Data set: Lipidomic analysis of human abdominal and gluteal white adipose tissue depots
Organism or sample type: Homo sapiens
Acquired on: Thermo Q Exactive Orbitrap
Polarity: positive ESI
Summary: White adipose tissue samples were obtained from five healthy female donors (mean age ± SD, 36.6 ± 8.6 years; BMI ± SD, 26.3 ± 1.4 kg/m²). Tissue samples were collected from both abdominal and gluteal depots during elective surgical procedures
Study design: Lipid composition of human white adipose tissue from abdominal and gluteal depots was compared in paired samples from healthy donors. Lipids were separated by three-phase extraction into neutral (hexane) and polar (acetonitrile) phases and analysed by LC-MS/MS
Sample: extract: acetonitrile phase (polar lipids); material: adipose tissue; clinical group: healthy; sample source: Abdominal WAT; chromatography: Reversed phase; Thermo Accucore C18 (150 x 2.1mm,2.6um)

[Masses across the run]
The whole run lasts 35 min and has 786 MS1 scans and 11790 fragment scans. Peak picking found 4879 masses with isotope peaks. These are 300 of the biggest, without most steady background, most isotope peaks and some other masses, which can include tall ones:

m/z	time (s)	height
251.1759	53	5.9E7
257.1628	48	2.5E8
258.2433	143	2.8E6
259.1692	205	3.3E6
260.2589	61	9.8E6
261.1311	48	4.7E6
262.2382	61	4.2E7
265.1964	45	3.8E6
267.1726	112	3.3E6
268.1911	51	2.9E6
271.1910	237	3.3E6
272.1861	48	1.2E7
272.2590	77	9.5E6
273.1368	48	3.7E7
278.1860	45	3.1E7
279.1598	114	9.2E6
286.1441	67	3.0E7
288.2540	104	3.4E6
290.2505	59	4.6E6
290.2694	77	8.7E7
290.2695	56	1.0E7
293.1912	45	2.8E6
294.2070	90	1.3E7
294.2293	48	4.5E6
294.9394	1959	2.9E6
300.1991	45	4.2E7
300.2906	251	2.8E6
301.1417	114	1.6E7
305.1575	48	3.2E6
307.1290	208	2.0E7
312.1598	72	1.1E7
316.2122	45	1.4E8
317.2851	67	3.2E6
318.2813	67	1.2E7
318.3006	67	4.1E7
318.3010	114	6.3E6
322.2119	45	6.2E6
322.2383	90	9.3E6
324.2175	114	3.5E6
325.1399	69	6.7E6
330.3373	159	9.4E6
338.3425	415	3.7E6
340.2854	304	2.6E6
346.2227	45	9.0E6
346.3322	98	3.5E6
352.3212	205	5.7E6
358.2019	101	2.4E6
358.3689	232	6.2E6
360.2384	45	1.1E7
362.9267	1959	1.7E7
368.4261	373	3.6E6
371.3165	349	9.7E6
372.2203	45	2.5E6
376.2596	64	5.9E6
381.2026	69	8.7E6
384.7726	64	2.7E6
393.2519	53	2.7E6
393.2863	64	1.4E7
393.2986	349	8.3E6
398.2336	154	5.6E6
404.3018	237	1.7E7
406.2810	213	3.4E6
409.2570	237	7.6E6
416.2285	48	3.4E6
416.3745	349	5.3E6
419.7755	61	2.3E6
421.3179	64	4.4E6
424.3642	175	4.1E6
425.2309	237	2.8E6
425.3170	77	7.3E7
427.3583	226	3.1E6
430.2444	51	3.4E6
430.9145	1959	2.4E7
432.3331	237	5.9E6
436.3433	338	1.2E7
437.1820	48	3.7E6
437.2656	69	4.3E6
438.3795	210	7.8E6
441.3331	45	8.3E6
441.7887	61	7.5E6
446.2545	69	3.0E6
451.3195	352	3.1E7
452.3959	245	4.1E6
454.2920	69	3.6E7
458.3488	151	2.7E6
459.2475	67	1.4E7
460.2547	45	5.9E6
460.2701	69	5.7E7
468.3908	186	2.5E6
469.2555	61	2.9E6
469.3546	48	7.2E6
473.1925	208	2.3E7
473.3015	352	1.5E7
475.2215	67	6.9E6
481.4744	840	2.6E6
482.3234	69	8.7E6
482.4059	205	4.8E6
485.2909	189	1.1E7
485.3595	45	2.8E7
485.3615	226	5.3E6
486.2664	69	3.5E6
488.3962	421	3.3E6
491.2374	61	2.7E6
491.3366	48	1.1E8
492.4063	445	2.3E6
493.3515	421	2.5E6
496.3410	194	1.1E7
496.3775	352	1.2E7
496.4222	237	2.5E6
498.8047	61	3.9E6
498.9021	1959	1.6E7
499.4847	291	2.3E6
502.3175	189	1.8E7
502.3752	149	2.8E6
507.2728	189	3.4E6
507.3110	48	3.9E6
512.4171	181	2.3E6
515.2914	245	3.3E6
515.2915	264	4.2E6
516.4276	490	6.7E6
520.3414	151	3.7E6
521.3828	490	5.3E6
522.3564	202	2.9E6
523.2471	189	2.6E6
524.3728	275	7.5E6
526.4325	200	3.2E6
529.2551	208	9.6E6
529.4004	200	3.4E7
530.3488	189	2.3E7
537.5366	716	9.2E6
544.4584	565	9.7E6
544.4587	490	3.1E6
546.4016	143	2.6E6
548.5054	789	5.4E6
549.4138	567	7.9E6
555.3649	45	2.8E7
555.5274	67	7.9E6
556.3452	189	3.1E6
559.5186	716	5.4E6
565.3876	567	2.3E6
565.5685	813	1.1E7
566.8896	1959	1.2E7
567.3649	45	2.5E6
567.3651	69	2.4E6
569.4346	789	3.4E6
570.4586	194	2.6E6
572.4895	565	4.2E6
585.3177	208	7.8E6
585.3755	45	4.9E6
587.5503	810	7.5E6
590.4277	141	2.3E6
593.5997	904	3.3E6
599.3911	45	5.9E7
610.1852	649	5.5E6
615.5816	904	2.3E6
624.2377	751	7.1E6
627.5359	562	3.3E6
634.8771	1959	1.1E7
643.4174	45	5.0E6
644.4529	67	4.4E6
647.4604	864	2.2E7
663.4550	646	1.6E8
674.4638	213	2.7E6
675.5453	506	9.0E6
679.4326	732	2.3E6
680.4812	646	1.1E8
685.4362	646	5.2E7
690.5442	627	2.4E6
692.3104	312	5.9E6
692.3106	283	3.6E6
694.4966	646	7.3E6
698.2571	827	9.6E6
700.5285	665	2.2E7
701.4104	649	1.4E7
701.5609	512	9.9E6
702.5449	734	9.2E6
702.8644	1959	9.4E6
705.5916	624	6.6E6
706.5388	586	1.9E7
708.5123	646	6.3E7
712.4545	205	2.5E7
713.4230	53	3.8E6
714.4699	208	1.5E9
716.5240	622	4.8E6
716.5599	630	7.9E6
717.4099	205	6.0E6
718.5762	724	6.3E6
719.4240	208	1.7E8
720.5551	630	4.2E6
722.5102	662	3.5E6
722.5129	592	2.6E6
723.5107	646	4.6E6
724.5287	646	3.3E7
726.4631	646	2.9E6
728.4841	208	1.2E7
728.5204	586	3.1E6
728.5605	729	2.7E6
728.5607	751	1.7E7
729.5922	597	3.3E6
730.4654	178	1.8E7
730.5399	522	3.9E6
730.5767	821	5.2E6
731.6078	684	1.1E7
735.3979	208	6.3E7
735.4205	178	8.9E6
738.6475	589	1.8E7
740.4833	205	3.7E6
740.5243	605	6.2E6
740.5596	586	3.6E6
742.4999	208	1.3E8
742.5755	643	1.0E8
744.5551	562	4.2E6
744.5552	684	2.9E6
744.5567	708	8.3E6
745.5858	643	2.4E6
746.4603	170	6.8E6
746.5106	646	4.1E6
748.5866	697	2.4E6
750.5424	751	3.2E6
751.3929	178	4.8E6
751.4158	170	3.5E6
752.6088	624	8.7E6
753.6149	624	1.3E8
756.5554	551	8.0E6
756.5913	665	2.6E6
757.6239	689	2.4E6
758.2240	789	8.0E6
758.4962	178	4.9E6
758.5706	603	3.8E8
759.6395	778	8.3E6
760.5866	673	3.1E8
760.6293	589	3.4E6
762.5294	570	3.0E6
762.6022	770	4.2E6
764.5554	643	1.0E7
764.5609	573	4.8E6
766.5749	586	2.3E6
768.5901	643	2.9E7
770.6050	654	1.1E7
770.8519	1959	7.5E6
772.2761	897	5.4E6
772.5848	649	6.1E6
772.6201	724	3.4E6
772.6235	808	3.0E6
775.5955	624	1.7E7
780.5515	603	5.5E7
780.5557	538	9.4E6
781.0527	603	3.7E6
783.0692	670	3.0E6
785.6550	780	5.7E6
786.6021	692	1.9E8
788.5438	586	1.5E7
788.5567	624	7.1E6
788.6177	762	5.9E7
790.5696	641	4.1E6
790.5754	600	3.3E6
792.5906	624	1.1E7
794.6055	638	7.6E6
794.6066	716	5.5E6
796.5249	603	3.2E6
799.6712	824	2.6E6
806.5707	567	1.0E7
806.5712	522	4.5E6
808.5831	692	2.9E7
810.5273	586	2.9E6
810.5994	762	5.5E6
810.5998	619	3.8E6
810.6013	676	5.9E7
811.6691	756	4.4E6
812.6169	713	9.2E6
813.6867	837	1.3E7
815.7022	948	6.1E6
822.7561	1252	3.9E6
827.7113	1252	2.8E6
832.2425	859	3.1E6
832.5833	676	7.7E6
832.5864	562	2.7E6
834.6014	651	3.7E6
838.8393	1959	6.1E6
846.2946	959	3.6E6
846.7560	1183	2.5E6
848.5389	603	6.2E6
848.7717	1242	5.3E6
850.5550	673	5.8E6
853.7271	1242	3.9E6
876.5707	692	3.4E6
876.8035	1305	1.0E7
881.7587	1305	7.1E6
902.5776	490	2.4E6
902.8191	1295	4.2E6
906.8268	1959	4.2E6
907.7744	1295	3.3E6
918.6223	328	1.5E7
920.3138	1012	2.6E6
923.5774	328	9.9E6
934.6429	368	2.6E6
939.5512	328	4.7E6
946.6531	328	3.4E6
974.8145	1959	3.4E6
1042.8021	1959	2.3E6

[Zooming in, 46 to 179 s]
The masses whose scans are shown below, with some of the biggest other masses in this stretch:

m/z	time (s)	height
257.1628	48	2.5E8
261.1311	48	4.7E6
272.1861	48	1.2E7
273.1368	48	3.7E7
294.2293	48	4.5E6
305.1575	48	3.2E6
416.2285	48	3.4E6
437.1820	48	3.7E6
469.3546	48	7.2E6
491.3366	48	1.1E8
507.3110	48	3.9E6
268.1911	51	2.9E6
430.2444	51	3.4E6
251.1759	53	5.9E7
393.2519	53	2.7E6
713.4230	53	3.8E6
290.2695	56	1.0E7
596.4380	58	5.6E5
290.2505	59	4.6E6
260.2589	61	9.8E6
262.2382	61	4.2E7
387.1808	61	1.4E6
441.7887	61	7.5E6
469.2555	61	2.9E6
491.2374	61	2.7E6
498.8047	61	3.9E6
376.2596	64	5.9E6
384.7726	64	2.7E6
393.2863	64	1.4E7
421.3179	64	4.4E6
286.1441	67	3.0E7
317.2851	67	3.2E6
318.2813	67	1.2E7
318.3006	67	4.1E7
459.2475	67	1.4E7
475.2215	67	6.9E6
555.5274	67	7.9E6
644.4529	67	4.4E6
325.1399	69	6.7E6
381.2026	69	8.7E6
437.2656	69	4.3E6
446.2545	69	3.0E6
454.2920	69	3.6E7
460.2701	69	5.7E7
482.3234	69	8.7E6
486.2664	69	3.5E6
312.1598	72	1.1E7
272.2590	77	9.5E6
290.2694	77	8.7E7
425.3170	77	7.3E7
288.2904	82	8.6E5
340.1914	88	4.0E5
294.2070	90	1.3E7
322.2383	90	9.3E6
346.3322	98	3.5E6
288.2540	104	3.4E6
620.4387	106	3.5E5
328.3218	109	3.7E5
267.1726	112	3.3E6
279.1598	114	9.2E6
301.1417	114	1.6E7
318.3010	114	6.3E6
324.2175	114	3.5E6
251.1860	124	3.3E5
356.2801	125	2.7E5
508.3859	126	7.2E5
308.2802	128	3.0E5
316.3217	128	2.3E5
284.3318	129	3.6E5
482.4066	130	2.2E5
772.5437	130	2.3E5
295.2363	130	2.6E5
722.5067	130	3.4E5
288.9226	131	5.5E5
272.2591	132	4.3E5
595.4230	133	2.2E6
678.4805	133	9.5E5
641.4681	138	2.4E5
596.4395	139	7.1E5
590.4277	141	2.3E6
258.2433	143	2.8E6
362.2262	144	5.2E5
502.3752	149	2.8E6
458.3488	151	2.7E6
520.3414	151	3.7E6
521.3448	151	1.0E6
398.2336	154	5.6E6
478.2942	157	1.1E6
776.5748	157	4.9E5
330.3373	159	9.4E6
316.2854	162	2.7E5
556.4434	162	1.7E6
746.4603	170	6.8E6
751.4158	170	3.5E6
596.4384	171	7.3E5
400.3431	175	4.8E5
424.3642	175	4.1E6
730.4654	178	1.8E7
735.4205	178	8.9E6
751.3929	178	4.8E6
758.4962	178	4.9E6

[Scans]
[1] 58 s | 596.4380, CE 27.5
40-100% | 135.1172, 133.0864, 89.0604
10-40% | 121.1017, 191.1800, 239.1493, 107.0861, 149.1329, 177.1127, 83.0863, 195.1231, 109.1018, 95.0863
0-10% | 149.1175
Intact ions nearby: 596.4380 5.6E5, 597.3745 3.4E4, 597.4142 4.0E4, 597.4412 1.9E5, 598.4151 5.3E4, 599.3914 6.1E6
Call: Tentative composition C30H62NO10+.
Annotated peaks: 239.1493: C10H23O6+; 195.1231: C8H19O5+; 191.1800: C14H23+; 177.1127: C8H17O4+; 149.1329: C11H17+; 149.1175: C7H17O3+; 135.1172: C10H15+; 133.0864: C6H13O3+; 121.1017: C9H13+; 109.1018: C8H13+; 107.0861: C8H11+; 95.0863: C7H11+; 89.0604: C4H9O2+; 83.0863: C6H11+

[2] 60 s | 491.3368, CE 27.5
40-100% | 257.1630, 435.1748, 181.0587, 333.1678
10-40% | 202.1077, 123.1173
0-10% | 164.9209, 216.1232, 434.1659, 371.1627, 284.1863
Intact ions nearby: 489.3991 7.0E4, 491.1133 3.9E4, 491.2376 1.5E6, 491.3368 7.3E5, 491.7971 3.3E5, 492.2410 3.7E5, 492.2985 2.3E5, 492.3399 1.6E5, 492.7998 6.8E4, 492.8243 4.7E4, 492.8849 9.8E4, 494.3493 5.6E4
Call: Tentative composition C28H44N4NaO2+. This scan alone may not settle the call. The spectrum may be mixed.

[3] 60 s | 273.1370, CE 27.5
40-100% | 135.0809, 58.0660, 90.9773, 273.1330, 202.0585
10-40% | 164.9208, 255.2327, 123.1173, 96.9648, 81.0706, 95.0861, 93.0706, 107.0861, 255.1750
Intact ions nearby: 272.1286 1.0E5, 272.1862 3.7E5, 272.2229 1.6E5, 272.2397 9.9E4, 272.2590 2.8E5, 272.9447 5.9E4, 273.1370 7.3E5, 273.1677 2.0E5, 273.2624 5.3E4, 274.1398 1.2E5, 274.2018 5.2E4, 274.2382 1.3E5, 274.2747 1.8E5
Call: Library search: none. No formula scored well. By mass alone: 135.0809 C9H11O+, 123.1173 C9H15+, 107.0861 C8H11+, 95.0861 C7H11+, 93.0706 C7H9+, 81.0706 C6H9+.

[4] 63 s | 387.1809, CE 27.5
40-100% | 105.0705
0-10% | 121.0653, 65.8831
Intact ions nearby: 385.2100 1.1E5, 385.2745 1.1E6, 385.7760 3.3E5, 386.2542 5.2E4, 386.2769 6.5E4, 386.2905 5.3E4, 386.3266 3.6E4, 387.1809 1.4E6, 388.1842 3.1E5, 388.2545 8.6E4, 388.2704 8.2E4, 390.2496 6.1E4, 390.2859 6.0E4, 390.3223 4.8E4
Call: Ion formula C22H27O6+; adduct and structure open.
Annotated peaks: 105.0705: C8H9+

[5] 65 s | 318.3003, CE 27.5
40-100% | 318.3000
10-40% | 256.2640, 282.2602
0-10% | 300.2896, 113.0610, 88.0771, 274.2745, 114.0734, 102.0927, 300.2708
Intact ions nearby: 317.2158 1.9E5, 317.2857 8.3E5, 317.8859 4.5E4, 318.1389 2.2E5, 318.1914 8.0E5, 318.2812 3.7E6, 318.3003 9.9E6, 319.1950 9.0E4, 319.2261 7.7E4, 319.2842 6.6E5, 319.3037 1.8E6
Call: Ion formula C18H40NO3+; adduct and structure open.
Annotated peaks: 318.3000: C18H40NO3+ precursor; 300.2896: C18H38NO2+; 274.2745: C16H36NO2+; 256.2640: C16H34NO+; 113.0610: C6H9O2+

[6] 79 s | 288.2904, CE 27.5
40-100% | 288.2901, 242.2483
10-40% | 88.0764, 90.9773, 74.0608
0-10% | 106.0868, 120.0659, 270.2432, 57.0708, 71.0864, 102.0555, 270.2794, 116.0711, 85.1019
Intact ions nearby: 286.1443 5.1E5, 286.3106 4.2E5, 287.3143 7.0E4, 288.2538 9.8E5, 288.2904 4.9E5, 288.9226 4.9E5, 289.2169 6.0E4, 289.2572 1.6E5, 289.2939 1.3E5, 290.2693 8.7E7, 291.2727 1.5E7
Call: Ion formula C17H38NO2+; adduct and structure open.
Annotated peaks: 288.2901: C17H38NO2+ precursor; 270.2794: C17H36NO+; 242.2483: C15H32NO+; 85.1019: C6H13+; 71.0864: C5H11+; 57.0708: C4H9+

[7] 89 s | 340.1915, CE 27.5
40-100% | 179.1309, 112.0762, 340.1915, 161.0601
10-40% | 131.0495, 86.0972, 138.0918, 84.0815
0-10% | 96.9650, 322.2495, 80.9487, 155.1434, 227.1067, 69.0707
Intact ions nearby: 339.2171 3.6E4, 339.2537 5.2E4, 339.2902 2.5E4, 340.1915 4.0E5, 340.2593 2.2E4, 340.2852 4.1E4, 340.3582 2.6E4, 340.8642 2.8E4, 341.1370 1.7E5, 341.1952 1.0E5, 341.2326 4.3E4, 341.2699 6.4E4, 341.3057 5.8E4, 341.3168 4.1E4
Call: Ion formula C21H26NO3+; adduct and structure open. Likely class: Benzodioxoles.
Annotated peaks: 340.1915: C21H26NO3+ precursor; 227.1067: C15H15O2+; 179.1309: C11H17NO+•; 161.0601: C10H9O2+; 155.1434: C10H19O+; 138.0918: C8H12NO+; 131.0495: C9H7O+; 112.0762: C6H10NO+; 86.0972: C5H12N+; 84.0815: C5H10N+; 69.0707: C5H9+

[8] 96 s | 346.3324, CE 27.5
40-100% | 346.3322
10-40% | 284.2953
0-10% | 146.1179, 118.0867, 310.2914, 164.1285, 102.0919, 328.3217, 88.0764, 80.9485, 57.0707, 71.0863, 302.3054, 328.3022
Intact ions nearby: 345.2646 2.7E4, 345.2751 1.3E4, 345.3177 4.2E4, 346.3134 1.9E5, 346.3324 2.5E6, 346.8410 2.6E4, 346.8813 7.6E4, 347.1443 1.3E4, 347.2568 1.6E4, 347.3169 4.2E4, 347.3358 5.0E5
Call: C20H44NO3+; most likely C20H43NO3 as [M+H]+. No structure assigned. Likely class: Organonitrogen compounds.
Annotated peaks: 346.3322: C20H44NO3+ precursor; 328.3217: C20H42NO2+; 302.3054: C18H40NO2+; 284.2953: C18H38NO+; 164.1285: C7H18NO3+; 146.1179: C7H16NO2+; 118.0867: C5H12NO2+; 102.0919: C5H12NO+; 88.0764: C4H10NO+; 71.0863: C5H11+; 57.0707: C4H9+
Structure candidates for C20H43NO3 [M+H]+, most likely first: 0.12 CCCCCCCCCCCCCOCCCN(CCO)CCO (in silico); 0.09 CC(C)CCCCCCCCCCOCCCN(CCO)CCO; 0.79 none of these

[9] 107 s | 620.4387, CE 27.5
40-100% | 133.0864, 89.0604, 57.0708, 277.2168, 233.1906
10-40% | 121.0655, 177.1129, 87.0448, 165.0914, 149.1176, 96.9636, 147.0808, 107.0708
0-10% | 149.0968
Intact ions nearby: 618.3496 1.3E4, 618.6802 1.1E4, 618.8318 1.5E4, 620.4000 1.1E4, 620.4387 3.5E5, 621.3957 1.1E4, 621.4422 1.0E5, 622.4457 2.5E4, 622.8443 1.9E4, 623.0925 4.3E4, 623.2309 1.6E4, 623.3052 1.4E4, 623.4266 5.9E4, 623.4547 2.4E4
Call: C32H62NO10+; most likely C32H58O10 as [M+NH4]+. No structure assigned.
Annotated peaks: 277.2168: C18H29O2+; 233.1906: C16H25O+; 177.1129: C8H17O4+; 165.0914: C10H13O2+; 149.1176: C7H17O3+; 149.0968: C10H13O+; 147.0808: C10H11O+; 133.0864: C6H13O3+; 121.0655: C8H9O+; 107.0708: C4H11O3+; 89.0604: C4H9O2+; 87.0448: C4H7O2+; 57.0708: C4H9+
Structure candidates for C32H58O10 [M+NH4]+, most likely first: 0.48 Igepal CA, CC(C)(C)CC(C)(C)c1ccc(OCCOCCOCCOCCOCCOCCOCCOCCOCCO)cc1; 0.10 CCCCCCCCc1ccc(OCCOCCOCCOCCOCCOCCOCCOCCOCCO)cc1; 0.42 none of these

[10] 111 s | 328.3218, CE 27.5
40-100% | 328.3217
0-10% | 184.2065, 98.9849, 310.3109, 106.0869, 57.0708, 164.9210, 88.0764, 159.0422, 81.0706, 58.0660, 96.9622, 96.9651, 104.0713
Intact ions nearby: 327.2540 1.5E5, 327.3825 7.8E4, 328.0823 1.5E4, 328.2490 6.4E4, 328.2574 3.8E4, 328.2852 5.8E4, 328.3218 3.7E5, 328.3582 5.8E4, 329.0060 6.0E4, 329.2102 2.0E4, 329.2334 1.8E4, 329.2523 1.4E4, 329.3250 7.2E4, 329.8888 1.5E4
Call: Ion formula C20H42NO2+; adduct and structure open.
Annotated peaks: 328.3217: C20H42NO2+ precursor; 310.3109: C20H40NO+; 184.2065: C12H26N+; 81.0706: C6H9+; 57.0708: C4H9+

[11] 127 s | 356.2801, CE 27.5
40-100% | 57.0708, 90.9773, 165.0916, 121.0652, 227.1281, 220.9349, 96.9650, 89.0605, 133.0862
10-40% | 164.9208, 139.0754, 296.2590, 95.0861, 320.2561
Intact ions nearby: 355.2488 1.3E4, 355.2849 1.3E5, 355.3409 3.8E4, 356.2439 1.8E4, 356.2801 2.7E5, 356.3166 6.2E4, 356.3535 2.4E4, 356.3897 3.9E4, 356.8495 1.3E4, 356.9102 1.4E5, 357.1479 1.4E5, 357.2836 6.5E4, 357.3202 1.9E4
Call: Ion formula C20H38NO4+; adduct and structure open. Likely class: Benzene and substituted derivatives.
Annotated peaks: 296.2590: C18H34NO2+; 227.1281: C12H19O4+; 165.0916: C10H13O2+; 139.0754: C8H11O2+; 121.0652: C8H9O+; 95.0861: C7H11+; 57.0708: C4H9+

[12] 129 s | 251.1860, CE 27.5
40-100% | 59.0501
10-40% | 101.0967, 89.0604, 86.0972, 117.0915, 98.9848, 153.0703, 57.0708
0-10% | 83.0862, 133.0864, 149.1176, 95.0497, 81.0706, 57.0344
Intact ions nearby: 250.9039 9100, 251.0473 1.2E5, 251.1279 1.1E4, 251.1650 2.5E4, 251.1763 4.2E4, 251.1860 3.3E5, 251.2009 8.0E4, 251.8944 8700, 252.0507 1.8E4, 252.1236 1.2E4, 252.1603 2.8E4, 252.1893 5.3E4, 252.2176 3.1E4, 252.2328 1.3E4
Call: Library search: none. No formula scored well. By mass alone: 149.1176 C7H17O3+, 133.0864 C6H13O3+, 117.0915 C6H13O2+, 101.0967 C6H13O+, 89.0604 C4H9O2+, 86.0972 C5H12N+. Commonly read as 89.0604 (polyethylene glycol unit), 86.0972 (leucine or isoleucine immonium), though other structures fit.

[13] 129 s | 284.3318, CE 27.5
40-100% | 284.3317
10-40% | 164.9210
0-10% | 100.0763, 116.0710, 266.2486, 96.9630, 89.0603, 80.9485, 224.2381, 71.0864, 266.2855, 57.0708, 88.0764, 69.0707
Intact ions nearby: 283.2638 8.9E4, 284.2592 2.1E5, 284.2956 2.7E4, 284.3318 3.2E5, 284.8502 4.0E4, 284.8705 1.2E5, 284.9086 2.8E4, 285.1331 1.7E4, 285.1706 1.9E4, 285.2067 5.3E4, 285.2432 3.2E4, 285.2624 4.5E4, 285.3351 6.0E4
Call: Tentative composition C19H42N+. The call may need more than this one scan. The spectrum may be mixed.

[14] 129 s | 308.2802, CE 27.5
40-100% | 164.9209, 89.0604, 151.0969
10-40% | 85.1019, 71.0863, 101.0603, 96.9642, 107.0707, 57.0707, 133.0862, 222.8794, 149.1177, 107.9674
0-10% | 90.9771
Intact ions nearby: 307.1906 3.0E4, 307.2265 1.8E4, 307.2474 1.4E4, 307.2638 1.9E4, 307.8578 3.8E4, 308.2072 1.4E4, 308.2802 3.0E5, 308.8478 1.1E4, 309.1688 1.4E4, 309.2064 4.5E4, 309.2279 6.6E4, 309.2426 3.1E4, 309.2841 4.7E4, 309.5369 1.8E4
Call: C16H38NO4+; most likely C16H34O4 as [M+NH4]+. No structure assigned. Likely class: Organooxygen compounds.
Annotated peaks: 151.0969: C6H15O4+; 149.1177: C7H17O3+; 107.0707: C4H11O3+; 101.0603: C5H9O2+; 85.1019: C6H13+; 71.0863: C5H11+; 57.0707: C4H9+
Structure candidates for C16H34O4 [M+NH4]+, most likely first: 0.39 2-[2-(2-decoxyethoxy)ethoxy]ethanol, CCCCCCCCCCOCCOCCOCCO; 0.16 2-[2-(2-decan-2-yloxyethoxy)ethoxy]ethanol, CCCCCCCCC(C)OCCOCCOCCO; 0.03 2-[2-[2-(3-methylnonoxy)ethoxy]ethoxy]ethanol, CCCCCCC(C)CCOCCOCCOCCO; 0.03 2-[2-(2-decan-3-yloxyethoxy)ethoxy]ethanol, CCCCCCCC(CC)OCCOCCOCCO; 0.39 none of these

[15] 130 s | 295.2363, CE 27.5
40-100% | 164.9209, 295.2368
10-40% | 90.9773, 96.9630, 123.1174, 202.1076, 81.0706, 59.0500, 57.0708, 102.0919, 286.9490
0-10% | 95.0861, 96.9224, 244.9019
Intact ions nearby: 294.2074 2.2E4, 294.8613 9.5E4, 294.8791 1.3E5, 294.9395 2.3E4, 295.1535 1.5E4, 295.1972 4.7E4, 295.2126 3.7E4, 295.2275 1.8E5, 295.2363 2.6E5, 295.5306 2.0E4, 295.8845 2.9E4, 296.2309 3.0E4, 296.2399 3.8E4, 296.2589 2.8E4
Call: Ion formula C15H32N2NaO2+; adduct and structure open. This ion alone may not settle the call. Much of the strong signal is not assigned to this ion. The spectrum may be mixed.

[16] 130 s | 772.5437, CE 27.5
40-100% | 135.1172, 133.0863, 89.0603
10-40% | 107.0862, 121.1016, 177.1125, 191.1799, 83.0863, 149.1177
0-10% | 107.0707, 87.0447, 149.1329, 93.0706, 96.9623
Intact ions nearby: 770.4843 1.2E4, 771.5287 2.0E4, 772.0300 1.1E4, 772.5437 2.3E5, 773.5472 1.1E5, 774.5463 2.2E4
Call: Tentative composition C38H78NO14+. The call may need more than this one scan.
Annotated peaks: 191.1799: C14H23+; 177.1125: C8H17O4+; 149.1329: C11H17+; 149.1177: C7H17O3+; 135.1172: C10H15+; 133.0863: C6H13O3+; 121.1016: C9H13+; 107.0862: C8H11+; 107.0707: C4H11O3+; 93.0706: C7H9+; 89.0603: C4H9O2+; 87.0447: C4H7O2+; 83.0863: C6H11+

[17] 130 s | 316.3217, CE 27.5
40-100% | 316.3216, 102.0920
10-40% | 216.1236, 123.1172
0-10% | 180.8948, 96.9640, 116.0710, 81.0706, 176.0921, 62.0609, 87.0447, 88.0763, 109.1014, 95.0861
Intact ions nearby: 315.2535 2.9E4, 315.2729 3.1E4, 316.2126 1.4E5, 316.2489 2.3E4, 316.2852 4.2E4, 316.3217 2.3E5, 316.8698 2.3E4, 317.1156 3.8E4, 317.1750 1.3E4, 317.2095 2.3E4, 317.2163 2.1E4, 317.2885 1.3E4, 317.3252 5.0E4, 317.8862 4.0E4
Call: Ion formula C19H42NO2+; adduct and structure open.
Annotated peaks: 316.3216: C19H42NO2+ precursor; 123.1172: C9H15+; 109.1014: C8H13+; 95.0861: C7H11+; 87.0447: C4H7O2+; 81.0706: C6H9+

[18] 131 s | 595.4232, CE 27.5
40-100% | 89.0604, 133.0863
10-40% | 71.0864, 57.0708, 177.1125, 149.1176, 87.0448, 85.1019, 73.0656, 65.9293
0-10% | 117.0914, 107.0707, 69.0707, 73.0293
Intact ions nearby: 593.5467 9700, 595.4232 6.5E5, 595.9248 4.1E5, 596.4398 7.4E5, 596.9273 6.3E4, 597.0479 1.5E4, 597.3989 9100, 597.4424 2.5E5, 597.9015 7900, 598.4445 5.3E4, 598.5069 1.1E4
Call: Likely multiply charged ion. This ion alone may not settle the call.

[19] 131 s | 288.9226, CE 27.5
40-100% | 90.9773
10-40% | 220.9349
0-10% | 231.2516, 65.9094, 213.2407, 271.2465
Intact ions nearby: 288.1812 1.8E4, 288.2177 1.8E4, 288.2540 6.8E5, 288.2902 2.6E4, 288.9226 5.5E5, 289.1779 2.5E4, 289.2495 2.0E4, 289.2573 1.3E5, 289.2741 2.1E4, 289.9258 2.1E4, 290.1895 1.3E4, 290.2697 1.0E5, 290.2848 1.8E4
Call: Likely inorganic or metal-containing ion.

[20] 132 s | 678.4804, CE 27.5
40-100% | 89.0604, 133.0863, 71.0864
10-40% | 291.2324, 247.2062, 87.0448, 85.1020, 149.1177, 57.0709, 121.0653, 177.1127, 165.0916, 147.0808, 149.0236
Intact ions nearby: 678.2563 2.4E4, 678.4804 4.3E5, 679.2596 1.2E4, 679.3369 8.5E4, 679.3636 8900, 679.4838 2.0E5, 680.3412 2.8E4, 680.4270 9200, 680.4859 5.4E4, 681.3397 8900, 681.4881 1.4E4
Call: C35H68NO11+; most likely C35H64O11 as [M+NH4]+. No structure assigned. Likely class: Phenol ethers.
Annotated peaks: 291.2324: C19H31O2+; 247.2062: C17H27O+; 177.1127: C8H17O4+; 165.0916: C10H13O2+; 149.1177: C7H17O3+; 149.0236: C8H5O3+; 147.0808: C10H11O+; 133.0863: C6H13O3+; 121.0653: C8H9O+; 89.0604: C4H9O2+; 87.0448: C4H7O2+; 85.1020: C6H13+; 71.0864: C5H11+; 57.0709: C4H9+
Structure candidates for C35H64O11 [M+NH4]+, most likely first: 0.29 CCCCCCCCCc1ccc(OCCOCCOCCOCCOCCOCCOCCOCCOCCOCCO)cc1; 0.14 CCCCCCC(C)(C)c1ccc(OCCOCCOCCOCCOCCOCCOCCOCCOCCOCCO)cc1; 0.06 CC(C)C(C)CC(C)(C)c1ccc(OCCOCCOCCOCCOCCOCCOCCOCCOCCOCCO)cc1; 0.03 CC(C)CCCCCCc1ccc(OCCOCCOCCOCCOCCOCCOCCOCCOCCOCCO)cc1; 0.48 none of these

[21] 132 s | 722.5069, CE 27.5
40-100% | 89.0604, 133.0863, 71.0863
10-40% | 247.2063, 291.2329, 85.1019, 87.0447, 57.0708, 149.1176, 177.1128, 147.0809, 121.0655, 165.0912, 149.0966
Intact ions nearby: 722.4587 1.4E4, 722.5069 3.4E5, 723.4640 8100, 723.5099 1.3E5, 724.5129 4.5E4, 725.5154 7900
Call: Tentatively CCCCCCCCCc1ccc(OCCOCCOCCOCCOCCOCCOCCOCCOCCOCCOCCO)cc1 or a related isomer (C37H68O12, [M+NH4]+). Likely class: Phenol ethers.
Annotated peaks: 291.2329: C19H31O2+; 247.2063: C17H27O+; 177.1128: C8H17O4+; 165.0912: C10H13O2+; 149.1176: C7H17O3+; 149.0966: C10H13O+; 147.0809: C10H11O+; 133.0863: C6H13O3+; 121.0655: C8H9O+; 89.0604: C4H9O2+; 87.0447: C4H7O2+; 85.1019: C6H13+; 71.0863: C5H11+; 57.0708: C4H9+
Structure candidates for C37H68O12 [M+NH4]+, most likely first: 0.37 CCCCCCCCCc1ccc(OCCOCCOCCOCCOCCOCCOCCOCCOCCOCCOCCO)cc1; 0.11 CCCCCCC(C)(C)c1ccc(OCCOCCOCCOCCOCCOCCOCCOCCOCCOCCOCCO)cc1; 0.06 CCC(C)CCC(CC)c1ccc(OCCOCCOCCOCCOCCOCCOCCOCCOCCOCCOCCO)cc1; 0.46 none of these

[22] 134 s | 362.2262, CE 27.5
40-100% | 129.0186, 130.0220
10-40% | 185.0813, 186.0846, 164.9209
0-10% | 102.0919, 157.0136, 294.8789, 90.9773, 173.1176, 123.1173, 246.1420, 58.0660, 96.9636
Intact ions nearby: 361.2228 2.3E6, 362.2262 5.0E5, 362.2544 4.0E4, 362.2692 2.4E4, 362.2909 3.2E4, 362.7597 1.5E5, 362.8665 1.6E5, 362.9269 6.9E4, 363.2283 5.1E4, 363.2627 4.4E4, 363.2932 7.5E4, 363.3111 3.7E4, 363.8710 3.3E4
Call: Likely Tributyl citrate, CCCCOC(=O)CC(O)(CC(=O)OCCCC)C(=O)OCCCC (C18H32O7, [M+H]+). Likely class: Carboxylic acids and derivatives. The selected precursor is its M+1 isotope peak.

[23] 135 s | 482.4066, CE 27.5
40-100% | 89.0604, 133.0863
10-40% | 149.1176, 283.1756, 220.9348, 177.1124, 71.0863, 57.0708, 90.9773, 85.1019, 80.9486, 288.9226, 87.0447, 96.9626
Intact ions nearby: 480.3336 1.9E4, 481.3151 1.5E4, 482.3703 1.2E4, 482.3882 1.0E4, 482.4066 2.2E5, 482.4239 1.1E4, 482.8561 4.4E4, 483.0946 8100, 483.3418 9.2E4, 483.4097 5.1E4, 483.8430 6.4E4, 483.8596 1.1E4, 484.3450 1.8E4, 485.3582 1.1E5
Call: C25H56NO7+; most likely C25H52O7 as [M+NH4]+. No structure assigned. Likely class: Organooxygen compounds.
Annotated peaks: 283.1756: C12H27O7+; 149.1176: C7H17O3+; 87.0447: C4H7O2+; 85.1019: C6H13+; 71.0863: C5H11+; 57.0708: C4H9+
Structure candidates for C25H52O7 [M+NH4]+, most likely first: 0.14 CCCCCCCCCCCCCOCCOCCOCCOCCOCCOCCO; 0.08 CCCCCCCCCCCC(C)OCCOCCOCCOCCOCCOCCO (in silico); 0.78 none of these

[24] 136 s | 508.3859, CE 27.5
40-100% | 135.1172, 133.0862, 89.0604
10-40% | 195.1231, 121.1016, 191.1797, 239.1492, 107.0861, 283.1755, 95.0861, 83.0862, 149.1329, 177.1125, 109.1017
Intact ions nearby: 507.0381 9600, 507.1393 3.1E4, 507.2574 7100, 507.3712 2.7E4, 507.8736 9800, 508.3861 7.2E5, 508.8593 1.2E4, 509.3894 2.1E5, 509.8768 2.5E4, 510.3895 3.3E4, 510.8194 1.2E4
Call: C26H54NO8+; most likely C26H50O8 as [M+NH4]+. No structure assigned.
Annotated peaks: 283.1755: C12H27O7+; 239.1492: C10H23O6+; 195.1231: C8H19O5+; 191.1797: C14H23+; 177.1125: C8H17O4+; 149.1329: C11H17+; 135.1172: C10H15+; 133.0862: C6H13O3+; 121.1016: C9H13+; 109.1017: C8H13+; 107.0861: C8H11+; 95.0861: C7H11+; 89.0604: C4H9O2+; 83.0862: C6H11+

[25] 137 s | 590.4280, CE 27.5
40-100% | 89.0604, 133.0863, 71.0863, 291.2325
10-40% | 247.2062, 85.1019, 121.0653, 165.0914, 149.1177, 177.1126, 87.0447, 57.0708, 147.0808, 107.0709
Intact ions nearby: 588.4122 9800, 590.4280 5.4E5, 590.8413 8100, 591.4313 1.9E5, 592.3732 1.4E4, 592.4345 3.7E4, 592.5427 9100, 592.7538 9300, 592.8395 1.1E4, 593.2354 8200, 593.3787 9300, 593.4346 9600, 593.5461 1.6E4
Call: Tentatively CCCCCCCCCc1ccc(OCCOCCOCCOCCOCCOCCOCCOCCO)cc1 or a related isomer (C31H56O9, [M+NH4]+). Likely class: Phenol ethers.
Annotated peaks: 291.2325: C19H31O2+; 247.2062: C17H27O+; 165.0914: C10H13O2+; 149.1177: C7H17O3+; 147.0808: C10H11O+; 121.0653: C8H9O+; 107.0709: C4H11O3+; 87.0447: C4H7O2+; 85.1019: C6H13+; 71.0863: C5H11+; 57.0708: C4H9+
Structure candidates for C31H56O9 [M+NH4]+, most likely first: 0.42 CCCCCCCCCc1ccc(OCCOCCOCCOCCOCCOCCOCCOCCO)cc1; 0.07 CCCCCCC(C)(C)c1ccc(OCCOCCOCCOCCOCCOCCOCCOCCO)cc1; 0.03 CCC(C)CCC(CC)c1ccc(OCCOCCOCCOCCOCCOCCOCCOCCO)cc1; 0.48 none of these

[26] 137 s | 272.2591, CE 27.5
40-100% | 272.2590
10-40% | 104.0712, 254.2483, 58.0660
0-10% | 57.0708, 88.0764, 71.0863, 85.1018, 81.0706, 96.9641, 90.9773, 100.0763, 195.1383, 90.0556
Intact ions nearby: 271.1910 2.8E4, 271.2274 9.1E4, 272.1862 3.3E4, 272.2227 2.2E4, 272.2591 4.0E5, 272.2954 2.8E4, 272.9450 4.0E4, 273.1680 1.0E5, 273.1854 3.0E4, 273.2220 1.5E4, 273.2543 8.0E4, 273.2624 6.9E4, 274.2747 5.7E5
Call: [M+H]+ of C16H33NO2; probably 2-(Dodecyldimethylammonio)acetate, CCCCCCCCCCCC[N+](C)(C)CC(=O)[O-] or a near isomer.
Annotated peaks: 272.2590: C16H34NO2+ precursor; 254.2483: C16H32NO+; 104.0712: C4H10NO2+; 100.0763: C5H10NO+; 90.0556: C3H8NO2+; 88.0764: C4H10NO+; 85.1018: C6H13+; 81.0706: C6H9+; 71.0863: C5H11+; 58.0660: C3H8N+; 57.0708: C4H9+

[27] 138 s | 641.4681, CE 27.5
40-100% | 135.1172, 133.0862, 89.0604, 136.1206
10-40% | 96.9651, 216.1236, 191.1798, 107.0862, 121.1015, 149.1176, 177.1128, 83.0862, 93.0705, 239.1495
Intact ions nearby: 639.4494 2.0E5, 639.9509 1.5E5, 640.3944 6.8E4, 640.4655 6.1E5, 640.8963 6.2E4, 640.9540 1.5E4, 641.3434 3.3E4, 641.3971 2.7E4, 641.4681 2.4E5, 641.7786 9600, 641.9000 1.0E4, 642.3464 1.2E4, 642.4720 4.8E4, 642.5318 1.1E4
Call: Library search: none. No formula scored well. By mass alone: 149.1176 C7H17O3+, 135.1172 C10H15+, 133.0862 C6H13O3+, 121.1015 C9H13+, 107.0862 C8H11+, 93.0705 C7H9+, 89.0604 C4H9O2+, 83.0862 C6H11+. Commonly read as 133.0862 (polyethylene glycol unit), 89.0604 (polyethylene glycol unit), though other structures fit.

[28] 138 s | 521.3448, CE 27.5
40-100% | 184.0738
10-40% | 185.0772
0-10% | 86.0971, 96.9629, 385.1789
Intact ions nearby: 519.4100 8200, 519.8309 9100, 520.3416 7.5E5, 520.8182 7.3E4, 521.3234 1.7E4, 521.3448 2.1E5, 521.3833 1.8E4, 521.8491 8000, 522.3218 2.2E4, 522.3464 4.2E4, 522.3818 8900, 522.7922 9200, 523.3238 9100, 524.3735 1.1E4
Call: Likely the lipid LPC 18:2 (C26H50NO7P, [M+H]+). The selected precursor is its M+1 isotope peak.

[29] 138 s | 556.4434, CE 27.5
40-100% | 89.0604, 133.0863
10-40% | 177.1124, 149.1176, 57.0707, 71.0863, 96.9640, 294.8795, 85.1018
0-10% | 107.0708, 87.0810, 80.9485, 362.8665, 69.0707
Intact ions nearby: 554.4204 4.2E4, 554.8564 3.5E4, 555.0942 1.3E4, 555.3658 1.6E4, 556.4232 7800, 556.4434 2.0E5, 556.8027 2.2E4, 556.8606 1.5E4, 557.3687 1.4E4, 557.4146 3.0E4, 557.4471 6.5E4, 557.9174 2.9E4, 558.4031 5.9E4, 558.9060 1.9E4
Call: Tentatively Octaethylene glycol monododecyl ether, CCCCCCCCCCCCOCCOCCOCCOCCOCCOCCOCCOCCO or a related isomer (C28H58O9, [M+NH4]+). Likely class: Organooxygen compounds.
Annotated peaks: 177.1124: C8H17O4+; 149.1176: C7H17O3+; 133.0863: C6H13O3+; 107.0708: C4H11O3+; 89.0604: C4H9O2+; 87.0810: C5H11O+; 85.1018: C6H13+; 71.0863: C5H11+; 69.0707: C5H9+; 57.0707: C4H9+

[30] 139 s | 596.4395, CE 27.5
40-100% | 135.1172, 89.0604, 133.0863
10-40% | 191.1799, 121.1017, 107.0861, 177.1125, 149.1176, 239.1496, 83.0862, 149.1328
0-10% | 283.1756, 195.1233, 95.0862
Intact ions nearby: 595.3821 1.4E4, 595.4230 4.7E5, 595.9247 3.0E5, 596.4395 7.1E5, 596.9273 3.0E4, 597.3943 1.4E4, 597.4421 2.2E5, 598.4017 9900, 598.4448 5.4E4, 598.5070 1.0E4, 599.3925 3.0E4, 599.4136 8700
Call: Tentative composition C30H62NO10+.
Annotated peaks: 283.1756: C12H27O7+; 239.1496: C10H23O6+; 195.1233: C8H19O5+; 191.1799: C14H23+; 177.1125: C8H17O4+; 149.1328: C11H17+; 149.1176: C7H17O3+; 135.1172: C10H15+; 133.0863: C6H13O3+; 121.1017: C9H13+; 107.0861: C8H11+; 95.0862: C7H11+; 89.0604: C4H9O2+; 83.0862: C6H11+

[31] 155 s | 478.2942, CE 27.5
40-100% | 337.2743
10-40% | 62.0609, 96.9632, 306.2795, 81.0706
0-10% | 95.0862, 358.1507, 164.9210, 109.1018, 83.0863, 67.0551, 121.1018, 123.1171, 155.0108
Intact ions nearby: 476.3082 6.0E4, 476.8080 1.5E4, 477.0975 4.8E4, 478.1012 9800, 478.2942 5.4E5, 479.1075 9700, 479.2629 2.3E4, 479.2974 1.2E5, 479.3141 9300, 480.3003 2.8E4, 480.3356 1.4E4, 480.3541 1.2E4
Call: lysophosphatidylethanolamine; LPE 18:2; C23H44NO7P; [M+H]+.
Annotated peaks: 337.2743: C21H37O3+; 306.2795: C20H36NO+; 155.0108: C3H8O5P+; 123.1171: C9H15+; 121.1018: C9H13+; 109.1018: C8H13+; 95.0862: C7H11+; 83.0863: C6H11+; 81.0706: C6H9+; 67.0551: C5H7+; 62.0609: C2H8NO+

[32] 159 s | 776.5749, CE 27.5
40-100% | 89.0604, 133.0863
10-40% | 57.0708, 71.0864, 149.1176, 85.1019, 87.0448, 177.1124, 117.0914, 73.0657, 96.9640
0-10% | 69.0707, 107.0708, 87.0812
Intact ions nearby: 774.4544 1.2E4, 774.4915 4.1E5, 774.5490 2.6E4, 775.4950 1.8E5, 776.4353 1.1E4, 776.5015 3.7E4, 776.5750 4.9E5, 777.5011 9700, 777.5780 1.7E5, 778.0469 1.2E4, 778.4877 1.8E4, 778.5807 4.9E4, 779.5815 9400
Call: C38H82NO14+; most likely C38H78O14 as [M+NH4]+. No structure assigned. Likely class: Organooxygen compounds.
Annotated peaks: 177.1124: C8H17O4+; 149.1176: C7H17O3+; 133.0863: C6H13O3+; 117.0914: C6H13O2+; 107.0708: C4H11O3+; 89.0604: C4H9O2+; 87.0812: C5H11O+; 87.0448: C4H7O2+; 85.1019: C6H13+; 73.0657: C4H9O+; 71.0864: C5H11+; 69.0707: C5H9+; 57.0708: C4H9+
Structure candidates for C38H78O14 [M+NH4]+, most likely first: 0.47 CCCCCCCCCCCCOCCOCCOCCOCCOCCOCCOCCOCCOCCOCCOCCOCCOCCO; 0.53 none of these

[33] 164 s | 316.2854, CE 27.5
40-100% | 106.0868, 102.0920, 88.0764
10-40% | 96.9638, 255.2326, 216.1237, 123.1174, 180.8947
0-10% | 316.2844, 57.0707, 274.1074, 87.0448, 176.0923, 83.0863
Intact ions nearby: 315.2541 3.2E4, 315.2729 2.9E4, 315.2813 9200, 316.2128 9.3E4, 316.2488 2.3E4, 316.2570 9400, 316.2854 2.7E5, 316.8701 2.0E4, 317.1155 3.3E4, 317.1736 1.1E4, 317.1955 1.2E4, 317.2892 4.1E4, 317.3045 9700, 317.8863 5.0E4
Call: Ion formula C18H38NO3+; adduct and structure open.
Annotated peaks: 316.2844: C18H38NO3+ precursor; 255.2326: C16H31O2+; 123.1174: C9H15+; 106.0868: C4H12NO2+; 102.0920: C5H12NO+; 88.0764: C4H10NO+; 87.0448: C4H7O2+; 83.0863: C6H11+; 57.0707: C4H9+
Structure candidates for C18H37NO3 [M+H]+, most likely first: 0.11 N,N-bis(2-hydroxyethyl)tetradecanamide, CCCCCCCCCCCCCC(=O)N(CCO)CCO; 0.89 none of these

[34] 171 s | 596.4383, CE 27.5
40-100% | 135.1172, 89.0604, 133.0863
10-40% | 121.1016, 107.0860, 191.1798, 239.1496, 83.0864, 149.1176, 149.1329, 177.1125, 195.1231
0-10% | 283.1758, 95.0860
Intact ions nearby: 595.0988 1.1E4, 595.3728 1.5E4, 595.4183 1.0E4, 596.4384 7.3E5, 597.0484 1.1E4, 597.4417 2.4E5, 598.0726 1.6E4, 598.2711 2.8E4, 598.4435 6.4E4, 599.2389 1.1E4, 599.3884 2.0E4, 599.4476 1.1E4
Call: Tentative composition C30H62NO10+.
Annotated peaks: 283.1758: C12H27O7+; 239.1496: C10H23O6+; 195.1231: C8H19O5+; 191.1798: C14H23+; 177.1125: C8H17O4+; 149.1329: C11H17+; 149.1176: C7H17O3+; 135.1172: C10H15+; 133.0863: C6H13O3+; 121.1016: C9H13+; 107.0860: C8H11+; 95.0860: C7H11+; 89.0604: C4H9O2+; 83.0864: C6H11+

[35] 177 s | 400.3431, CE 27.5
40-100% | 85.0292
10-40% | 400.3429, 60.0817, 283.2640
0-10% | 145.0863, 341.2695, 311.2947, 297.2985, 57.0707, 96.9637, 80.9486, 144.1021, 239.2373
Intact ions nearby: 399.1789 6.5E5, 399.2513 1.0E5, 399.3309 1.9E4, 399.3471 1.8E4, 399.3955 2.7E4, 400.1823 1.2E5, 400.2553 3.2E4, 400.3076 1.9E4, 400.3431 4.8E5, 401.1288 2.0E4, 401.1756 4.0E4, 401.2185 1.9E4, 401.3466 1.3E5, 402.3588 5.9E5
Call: Ion formula C23H46NO4+; adduct and structure open. Likely class: Fatty Acyls.
Annotated peaks: 400.3429: C23H46NO4+ precursor; 341.2695: C20H37O4+; 311.2947: C20H39O2+; 283.2640: C18H35O2+; 145.0863: C7H13O3+; 85.0292: C4H5O2+; 60.0817: C3H10N+

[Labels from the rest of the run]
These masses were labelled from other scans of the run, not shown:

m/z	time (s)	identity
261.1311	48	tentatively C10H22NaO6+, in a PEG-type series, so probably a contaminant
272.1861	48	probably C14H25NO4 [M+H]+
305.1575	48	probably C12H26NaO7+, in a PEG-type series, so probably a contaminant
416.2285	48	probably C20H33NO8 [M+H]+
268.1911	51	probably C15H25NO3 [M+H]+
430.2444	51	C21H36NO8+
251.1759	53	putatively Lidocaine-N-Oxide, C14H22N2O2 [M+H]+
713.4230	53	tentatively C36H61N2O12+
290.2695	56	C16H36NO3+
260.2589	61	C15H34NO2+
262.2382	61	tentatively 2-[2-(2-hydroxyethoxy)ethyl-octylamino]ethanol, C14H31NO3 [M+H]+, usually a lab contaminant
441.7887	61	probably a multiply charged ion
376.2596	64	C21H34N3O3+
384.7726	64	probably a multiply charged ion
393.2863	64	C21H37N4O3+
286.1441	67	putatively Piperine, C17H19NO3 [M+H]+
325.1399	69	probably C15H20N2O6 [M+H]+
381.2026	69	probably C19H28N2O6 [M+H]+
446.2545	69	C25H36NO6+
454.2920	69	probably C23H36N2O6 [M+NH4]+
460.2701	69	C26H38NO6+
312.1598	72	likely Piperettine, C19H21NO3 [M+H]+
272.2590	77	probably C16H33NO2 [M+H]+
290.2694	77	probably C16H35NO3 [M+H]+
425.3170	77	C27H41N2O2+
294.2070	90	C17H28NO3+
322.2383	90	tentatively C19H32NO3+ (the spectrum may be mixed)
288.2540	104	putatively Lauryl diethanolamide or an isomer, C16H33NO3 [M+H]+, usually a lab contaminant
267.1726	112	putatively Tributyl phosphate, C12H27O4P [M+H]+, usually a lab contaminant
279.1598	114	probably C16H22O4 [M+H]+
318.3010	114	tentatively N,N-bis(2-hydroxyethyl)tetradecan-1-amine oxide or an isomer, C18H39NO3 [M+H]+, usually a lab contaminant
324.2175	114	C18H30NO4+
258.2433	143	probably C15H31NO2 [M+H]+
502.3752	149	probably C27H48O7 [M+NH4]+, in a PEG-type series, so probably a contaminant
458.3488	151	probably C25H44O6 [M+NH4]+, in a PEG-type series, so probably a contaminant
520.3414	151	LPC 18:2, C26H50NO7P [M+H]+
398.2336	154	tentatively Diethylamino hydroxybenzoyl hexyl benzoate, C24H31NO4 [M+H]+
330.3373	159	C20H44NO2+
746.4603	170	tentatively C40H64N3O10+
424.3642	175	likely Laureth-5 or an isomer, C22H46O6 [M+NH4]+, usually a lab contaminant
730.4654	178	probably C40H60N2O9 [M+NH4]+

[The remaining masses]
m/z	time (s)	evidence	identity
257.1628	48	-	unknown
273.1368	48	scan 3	unknown
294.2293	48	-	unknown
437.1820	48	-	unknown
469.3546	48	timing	probably [M+H]+ of the molecule that gives 491.3366 (tentatively C28H44N4O2)
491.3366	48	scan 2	tentatively C28H44N4NaO2+ (the spectrum may be mixed), which with 469.3546 and 507.3110 fits [M+Na]+ of C28H44N4O2
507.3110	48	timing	probably [M+K]+ of the molecule that gives 491.3366 (tentatively C28H44N4O2)
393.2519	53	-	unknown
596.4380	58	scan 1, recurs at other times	tentatively C30H62NO10+ (perhaps background, or a peak's tail)
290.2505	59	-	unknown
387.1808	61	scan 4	C22H27O6+
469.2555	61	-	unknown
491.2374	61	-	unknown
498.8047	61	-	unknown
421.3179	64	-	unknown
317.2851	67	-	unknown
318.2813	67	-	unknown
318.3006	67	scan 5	C18H40NO3+
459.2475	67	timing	probably [M+Na]+ of the molecule that gives 454.2920 (C23H36N2O6)
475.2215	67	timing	probably [M+K]+ of the molecule that gives 454.2920 (C23H36N2O6)
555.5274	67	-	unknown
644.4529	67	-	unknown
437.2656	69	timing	probably [M+H]+ of the molecule that gives 454.2920 (C23H36N2O6)
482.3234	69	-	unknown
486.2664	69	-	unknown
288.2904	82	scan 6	C17H38NO2+
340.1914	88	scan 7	C21H26NO3+
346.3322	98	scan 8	probably C20H43NO3 [M+H]+
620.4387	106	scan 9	probably C32H58O10 [M+NH4]+, in a PEG-type series, so probably a contaminant
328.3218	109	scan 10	C20H42NO2+
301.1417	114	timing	probably [M+Na]+ of the molecule that gives 279.1598 (C16H22O4)
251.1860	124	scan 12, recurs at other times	unknown (perhaps background, or a peak's tail)
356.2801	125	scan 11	C20H38NO4+, in a PEG-type series, so probably a contaminant
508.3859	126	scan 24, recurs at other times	probably C26H50O8 [M+NH4]+ (perhaps background, or a peak's tail)
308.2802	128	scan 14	probably C16H34O4 [M+NH4]+
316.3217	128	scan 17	C19H42NO2+
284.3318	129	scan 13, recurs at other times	tentatively C19H42N+ (the spectrum may be mixed) (perhaps background, or a peak's tail)
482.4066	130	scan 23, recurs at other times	probably C25H52O7 [M+NH4]+ (perhaps background, or a peak's tail)
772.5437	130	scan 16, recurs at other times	tentatively C38H78NO14+ (perhaps background, or a peak's tail)
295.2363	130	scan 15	probably C15H32N2NaO2+ (the spectrum may be mixed)
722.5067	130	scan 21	tentatively CCCCCCCCCc1ccc(OCCOCCOCCOCCOCCOCCOCCOCCOCCOCCOCCO)cc1 or an isomer, C37H68O12 [M+NH4]+, usually a lab contaminant
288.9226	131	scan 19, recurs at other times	probably an inorganic or metal-containing ion (perhaps background, or a peak's tail)
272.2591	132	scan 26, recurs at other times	likely 2-(Dodecyldimethylammonio)acetate or an isomer, C16H33NO2 [M+H]+, usually a lab contaminant (perhaps background, or a peak's tail)
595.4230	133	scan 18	probably a multiply charged ion, in a PEG-type series, so probably a contaminant
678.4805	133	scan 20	probably C35H64O11 [M+NH4]+, in a PEG-type series, so probably a contaminant
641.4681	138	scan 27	unknown
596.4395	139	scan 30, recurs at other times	tentatively C30H62NO10+ (perhaps background, or a peak's tail)
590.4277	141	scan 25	tentatively CCCCCCCCCc1ccc(OCCOCCOCCOCCOCCOCCOCCOCCO)cc1 or an isomer, C31H56O9 [M+NH4]+, usually a lab contaminant
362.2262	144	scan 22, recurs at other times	perhaps an isotope peak of C18H33O7+ (perhaps background, or a peak's tail)
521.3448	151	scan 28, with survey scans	probably an isotope peak of 520.3414
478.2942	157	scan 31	LPE 18:2, C23H44NO7P [M+H]+
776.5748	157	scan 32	probably C38H78O14 [M+NH4]+, in a PEG-type series, so probably a contaminant
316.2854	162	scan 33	C18H38NO3+
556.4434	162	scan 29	tentatively Octaethylene glycol monododecyl ether or an isomer, C28H58O9 [M+NH4]+, usually a lab contaminant
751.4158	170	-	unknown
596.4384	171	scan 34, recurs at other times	tentatively C30H62NO10+ (perhaps background, or a peak's tail)
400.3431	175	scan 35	C23H46NO4+
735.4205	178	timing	probably [M+Na]+ of the molecule that gives 730.4654 (C40H60N2O9)
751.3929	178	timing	probably [M+K]+ of the molecule that gives 730.4654 (C40H60N2O9)
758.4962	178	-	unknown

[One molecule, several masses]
- At 48 s, 3 masses probably come from one molecule, C28H44N4O2: 491.3366 [M+Na]+, 469.3546 [M+H]+ and 507.3110 [M+K]+.
- At 69 s, 4 masses probably come from one molecule, C23H36N2O6: 454.2920 [M+NH4]+, 437.2656 [M+H]+, 459.2475 [M+Na]+ and 475.2215 [M+K]+.
- At 114 s, 2 masses probably come from one molecule, C16H22O4: 279.1598 [M+H]+ and 301.1417 [M+Na]+.
- At 178 s, 3 masses probably come from one molecule, C40H60N2O9: 730.4654 [M+NH4]+, 735.4205 [M+Na]+ and 751.3929 [M+K]+.